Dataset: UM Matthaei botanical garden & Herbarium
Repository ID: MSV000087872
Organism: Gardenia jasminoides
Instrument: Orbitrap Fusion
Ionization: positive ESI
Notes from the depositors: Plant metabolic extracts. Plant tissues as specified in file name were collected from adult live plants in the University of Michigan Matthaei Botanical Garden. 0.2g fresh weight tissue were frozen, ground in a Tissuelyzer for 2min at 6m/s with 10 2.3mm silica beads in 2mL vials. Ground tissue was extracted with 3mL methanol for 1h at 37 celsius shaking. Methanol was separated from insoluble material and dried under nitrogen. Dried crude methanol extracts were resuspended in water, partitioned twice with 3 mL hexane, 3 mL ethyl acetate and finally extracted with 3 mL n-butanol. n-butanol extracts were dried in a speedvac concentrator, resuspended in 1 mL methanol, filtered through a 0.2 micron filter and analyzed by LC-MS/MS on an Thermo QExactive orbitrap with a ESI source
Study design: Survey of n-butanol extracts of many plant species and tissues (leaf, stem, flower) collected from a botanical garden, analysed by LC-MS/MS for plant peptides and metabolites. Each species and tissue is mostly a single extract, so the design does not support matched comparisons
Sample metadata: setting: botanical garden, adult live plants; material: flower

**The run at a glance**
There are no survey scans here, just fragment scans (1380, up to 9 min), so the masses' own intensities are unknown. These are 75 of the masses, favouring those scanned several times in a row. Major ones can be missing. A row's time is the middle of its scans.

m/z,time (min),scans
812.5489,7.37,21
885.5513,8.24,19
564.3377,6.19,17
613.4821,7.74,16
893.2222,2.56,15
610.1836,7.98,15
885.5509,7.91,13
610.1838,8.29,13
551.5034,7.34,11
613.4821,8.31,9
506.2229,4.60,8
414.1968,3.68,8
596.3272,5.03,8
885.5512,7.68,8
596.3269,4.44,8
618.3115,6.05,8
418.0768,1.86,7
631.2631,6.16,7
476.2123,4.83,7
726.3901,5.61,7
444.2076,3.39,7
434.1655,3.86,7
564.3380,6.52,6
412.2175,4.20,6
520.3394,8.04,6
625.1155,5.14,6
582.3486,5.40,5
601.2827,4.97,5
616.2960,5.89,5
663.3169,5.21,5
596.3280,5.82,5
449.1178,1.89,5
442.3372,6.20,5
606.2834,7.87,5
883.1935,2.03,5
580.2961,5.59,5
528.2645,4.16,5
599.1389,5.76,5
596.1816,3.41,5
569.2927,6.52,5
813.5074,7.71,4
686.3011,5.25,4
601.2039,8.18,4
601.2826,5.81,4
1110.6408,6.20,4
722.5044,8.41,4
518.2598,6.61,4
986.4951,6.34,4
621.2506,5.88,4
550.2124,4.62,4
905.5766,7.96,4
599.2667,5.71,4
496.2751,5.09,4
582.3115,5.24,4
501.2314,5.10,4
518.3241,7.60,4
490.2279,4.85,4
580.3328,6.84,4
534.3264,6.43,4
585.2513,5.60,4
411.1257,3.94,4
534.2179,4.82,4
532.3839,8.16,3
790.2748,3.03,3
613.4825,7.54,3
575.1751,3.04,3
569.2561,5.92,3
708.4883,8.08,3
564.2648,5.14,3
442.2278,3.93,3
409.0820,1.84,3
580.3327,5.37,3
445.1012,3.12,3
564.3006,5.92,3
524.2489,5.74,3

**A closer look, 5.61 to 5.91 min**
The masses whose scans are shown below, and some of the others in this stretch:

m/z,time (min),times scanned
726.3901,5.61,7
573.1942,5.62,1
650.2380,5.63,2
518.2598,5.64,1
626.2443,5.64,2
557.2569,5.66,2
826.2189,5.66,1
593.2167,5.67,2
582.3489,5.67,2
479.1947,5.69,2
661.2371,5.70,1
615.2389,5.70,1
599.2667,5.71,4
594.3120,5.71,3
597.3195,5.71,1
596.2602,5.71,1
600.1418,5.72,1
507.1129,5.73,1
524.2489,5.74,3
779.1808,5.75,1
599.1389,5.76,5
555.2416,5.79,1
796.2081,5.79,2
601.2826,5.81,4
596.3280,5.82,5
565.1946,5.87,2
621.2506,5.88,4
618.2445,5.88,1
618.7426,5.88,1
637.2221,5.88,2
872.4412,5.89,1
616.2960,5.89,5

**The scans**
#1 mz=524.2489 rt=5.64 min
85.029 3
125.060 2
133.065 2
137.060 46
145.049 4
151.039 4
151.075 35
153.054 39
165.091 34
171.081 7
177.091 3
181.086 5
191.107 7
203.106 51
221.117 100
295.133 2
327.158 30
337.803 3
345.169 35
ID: [M+NH4]+ of C26H34O10; a weak lead is COc1cc(C2OC(c3ccc(OC4OC(CO)C(O)C(O)C4O)c(OC)c3)C(C)C2C)ccc1O or something close to it. Likely class: Lignan glycosides.
Fragment ions: 137.060 C8H9O2+; 151.039 C8H7O3+; 151.075 C9H11O2+; 153.054 C8H9O3+; 165.091 C10H13O2+; 171.081 C12H11O+; 181.086 C10H13O3+; 191.107 C12H15O2+; 203.106 C13H15O2+; 221.117 C13H17O3+; 327.158 C20H23O4+; 345.169 C20H25O5+
Possible structures for C26H34O10 [M+NH4]+ (probability): COc1cc(C2OC(c3ccc(OC4OC(CO)C(O)C(O)C4O)c(OC)c3)C(C)C2C)ccc1O 0.34; other 0.66

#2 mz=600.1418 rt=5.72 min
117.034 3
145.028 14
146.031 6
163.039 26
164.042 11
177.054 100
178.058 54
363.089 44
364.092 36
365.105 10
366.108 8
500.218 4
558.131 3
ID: Tentative composition C29H27O14+. The selected precursor is its M+1 isotope peak.

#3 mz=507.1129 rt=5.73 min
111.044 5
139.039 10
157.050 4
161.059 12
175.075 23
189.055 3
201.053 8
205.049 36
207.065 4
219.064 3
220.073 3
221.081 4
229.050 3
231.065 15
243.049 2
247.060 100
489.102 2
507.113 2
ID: Tentative composition C23H23O13+.
Fragment ions: 111.044 C6H7O2+; 139.039 C7H7O3+; 161.059 C10H9O2+; 175.075 C11H11O2+; 205.049 C11H9O4+; 207.065 C11H11O4+; 221.081 C12H13O4+; 231.065 C13H11O4+; 247.060 C13H11O5+; 507.113 C23H23O13+ (precursor)

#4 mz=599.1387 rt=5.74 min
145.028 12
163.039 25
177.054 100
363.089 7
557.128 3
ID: Tentative composition C29H27O14+.
Fragment ions: 145.028 C9H5O2+; 163.039 C9H7O3+; 177.054 C10H9O3+

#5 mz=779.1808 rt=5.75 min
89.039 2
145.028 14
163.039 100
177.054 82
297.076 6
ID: Tentative composition C38H35O18+.
Fragment ions: 145.028 C9H5O2+; 163.039 C9H7O3+; 177.054 C10H9O3+; 297.076 C17H13O5+

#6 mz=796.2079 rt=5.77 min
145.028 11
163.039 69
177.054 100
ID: Composition C38H38NO18+; not identified further.
Fragment ions: 145.028 C9H5O2+; 163.039 C9H7O3+; 177.054 C10H9O3+

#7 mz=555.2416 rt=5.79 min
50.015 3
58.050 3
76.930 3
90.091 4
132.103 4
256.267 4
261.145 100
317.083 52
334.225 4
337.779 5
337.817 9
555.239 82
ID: Likely formula C25H40O12 ([M+Na]+, ion C25H40NaO12+). Likely class: Prenol lipids. A better scan would help confirm this.
Fragment ions: 261.145 C14H22NaO3+; 555.239 C25H40NaO12+ (precursor)

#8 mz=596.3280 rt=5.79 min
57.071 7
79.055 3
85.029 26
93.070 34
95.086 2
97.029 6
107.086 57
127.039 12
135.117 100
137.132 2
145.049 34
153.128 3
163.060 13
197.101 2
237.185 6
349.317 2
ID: Likely formula C27H46O13 ([M+NH4]+, ion C27H50NO13+).
Fragment ions: 57.071 C4H9+; 85.029 C4H5O2+; 93.070 C7H9+; 97.029 C5H5O2+; 107.086 C8H11+; 127.039 C6H7O3+; 135.117 C10H15+; 145.049 C6H9O4+; 163.060 C6H11O5+; 237.185 C15H25O2+

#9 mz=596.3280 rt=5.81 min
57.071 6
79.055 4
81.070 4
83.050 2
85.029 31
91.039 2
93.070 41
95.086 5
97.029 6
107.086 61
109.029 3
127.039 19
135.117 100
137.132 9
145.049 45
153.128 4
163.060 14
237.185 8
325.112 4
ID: Likely formula C27H46O13 ([M+NH4]+, ion C27H50NO13+).
Fragment ions: 57.071 C4H9+; 81.070 C6H9+; 85.029 C4H5O2+; 93.070 C7H9+; 95.086 C7H11+; 97.029 C5H5O2+; 107.086 C8H11+; 127.039 C6H7O3+; 135.117 C10H15+; 137.132 C10H17+; 145.049 C6H9O4+; 163.060 C6H11O5+; 237.185 C15H25O2+

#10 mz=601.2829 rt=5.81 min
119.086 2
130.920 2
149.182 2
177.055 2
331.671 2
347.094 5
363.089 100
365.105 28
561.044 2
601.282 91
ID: Comes out with scan 8, and together they fit one molecule, C27H46O13, as [M+NH4]+ there and [M+Na]+ here. That would make the ion C27H46NaO13+.
Fragment ions: 347.094 C12H20NaO10+; 363.089 C12H20NaO11+; 365.105 C12H22NaO11+; 601.282 C27H46NaO13+ (precursor)

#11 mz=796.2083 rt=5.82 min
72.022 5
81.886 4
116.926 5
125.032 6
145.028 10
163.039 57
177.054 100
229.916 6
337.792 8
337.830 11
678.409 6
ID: Composition C38H38NO18+; not identified further. Likely class: Carboxylic acids and derivatives.
Fragment ions: 145.028 C9H5O2+; 163.039 C9H7O3+; 177.054 C10H9O3+

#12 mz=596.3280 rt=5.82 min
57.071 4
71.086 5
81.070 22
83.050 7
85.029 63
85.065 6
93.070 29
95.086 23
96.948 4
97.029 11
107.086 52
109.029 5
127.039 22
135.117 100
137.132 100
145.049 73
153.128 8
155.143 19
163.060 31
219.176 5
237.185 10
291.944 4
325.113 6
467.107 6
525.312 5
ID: Likely formula C27H46O13 ([M+NH4]+, ion C27H50NO13+).
Fragment ions: 71.086 C5H11+; 81.070 C6H9+; 83.050 C5H7O+; 85.029 C4H5O2+; 85.065 C5H9O+; 93.070 C7H9+; 95.086 C7H11+; 97.029 C5H5O2+; 107.086 C8H11+; 109.029 C6H5O2+; 127.039 C6H7O3+; 135.117 C10H15+; 137.132 C10H17+; 145.049 C6H9O4+; 153.128 C10H17O+; 155.143 C10H19O+; 163.060 C6H11O5+; 237.185 C15H25O2+; 325.113 C12H21O10+

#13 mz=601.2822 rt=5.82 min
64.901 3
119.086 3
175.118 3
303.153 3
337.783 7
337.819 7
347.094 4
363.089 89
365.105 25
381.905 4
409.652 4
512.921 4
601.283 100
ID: Elutes with scan 8, and the two masses fit one molecule, C27H46O13, as [M+NH4]+ there and [M+Na]+ here. That would make the ion C27H46NaO13+.
Fragment ions: 363.089 C12H20NaO11+; 365.105 C12H22NaO11+; 601.283 C27H46NaO13+ (precursor)

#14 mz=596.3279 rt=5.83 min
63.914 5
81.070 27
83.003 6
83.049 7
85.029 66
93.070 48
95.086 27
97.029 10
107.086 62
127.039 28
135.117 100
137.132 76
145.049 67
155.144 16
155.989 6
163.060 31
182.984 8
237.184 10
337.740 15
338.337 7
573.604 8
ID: Likely formula C27H46O13 ([M+NH4]+, ion C27H50NO13+).
Fragment ions: 81.070 C6H9+; 83.049 C5H7O+; 85.029 C4H5O2+; 93.070 C7H9+; 95.086 C7H11+; 97.029 C5H5O2+; 107.086 C8H11+; 127.039 C6H7O3+; 135.117 C10H15+; 137.132 C10H17+; 145.049 C6H9O4+; 155.144 C10H19O+; 163.060 C6H11O5+

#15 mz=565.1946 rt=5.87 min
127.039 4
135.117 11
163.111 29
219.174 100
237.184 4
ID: Small ions: 163.111 C11H15O+, 135.117 C10H15+.

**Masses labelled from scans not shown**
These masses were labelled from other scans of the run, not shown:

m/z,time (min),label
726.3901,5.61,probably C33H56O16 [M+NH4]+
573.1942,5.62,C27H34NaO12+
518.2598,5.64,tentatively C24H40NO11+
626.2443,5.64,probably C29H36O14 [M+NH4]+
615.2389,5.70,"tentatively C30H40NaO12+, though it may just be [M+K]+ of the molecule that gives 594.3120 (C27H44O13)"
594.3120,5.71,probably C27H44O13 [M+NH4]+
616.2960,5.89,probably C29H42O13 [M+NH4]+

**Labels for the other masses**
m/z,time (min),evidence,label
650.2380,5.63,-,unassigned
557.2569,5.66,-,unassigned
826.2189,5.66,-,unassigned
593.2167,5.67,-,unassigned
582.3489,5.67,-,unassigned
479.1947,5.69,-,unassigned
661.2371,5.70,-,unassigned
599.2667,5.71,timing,probably [M+Na]+ of the molecule that gives 594.3120 (C27H44O13)
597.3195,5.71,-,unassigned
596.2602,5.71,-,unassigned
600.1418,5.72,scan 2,perhaps an isotope peak of C29H27O14+
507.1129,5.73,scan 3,tentatively C23H23O13+
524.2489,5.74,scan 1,"tentatively COc1cc(C2OC(c3ccc(OC4OC(CO)C(O)C(O)C4O)c(OC)c3)C(C)C2C)ccc1O or an isomer, C26H34O10 [M+NH4]+"
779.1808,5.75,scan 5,tentatively C38H35O18+
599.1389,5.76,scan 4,tentatively C29H27O14+
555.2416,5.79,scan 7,probably C25H40O12 [M+Na]+
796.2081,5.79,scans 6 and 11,C38H38NO18+
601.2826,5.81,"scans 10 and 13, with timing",probably [M+Na]+ of the molecule that gives 596.3280 (C27H46O13)
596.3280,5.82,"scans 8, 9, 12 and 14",probably C27H46O13 [M+NH4]+
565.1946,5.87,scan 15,unassigned
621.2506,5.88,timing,probably [M+Na]+ of the molecule that gives 616.2960 (C29H42O13)
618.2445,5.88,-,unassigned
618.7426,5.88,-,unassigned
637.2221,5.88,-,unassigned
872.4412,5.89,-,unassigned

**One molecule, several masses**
- At 5.71 min, 2 masses probably come from one molecule, C27H44O13: 594.3120 [M+NH4]+ and 599.2667 [M+Na]+.
- At 5.82 min, 2 masses probably come from one molecule, C27H46O13: 596.3280 [M+NH4]+ and 601.2826 [M+Na]+.
- At 5.89 min, 2 masses probably come from one molecule, C29H42O13: 616.2960 [M+NH4]+ and 621.2506 [M+Na]+.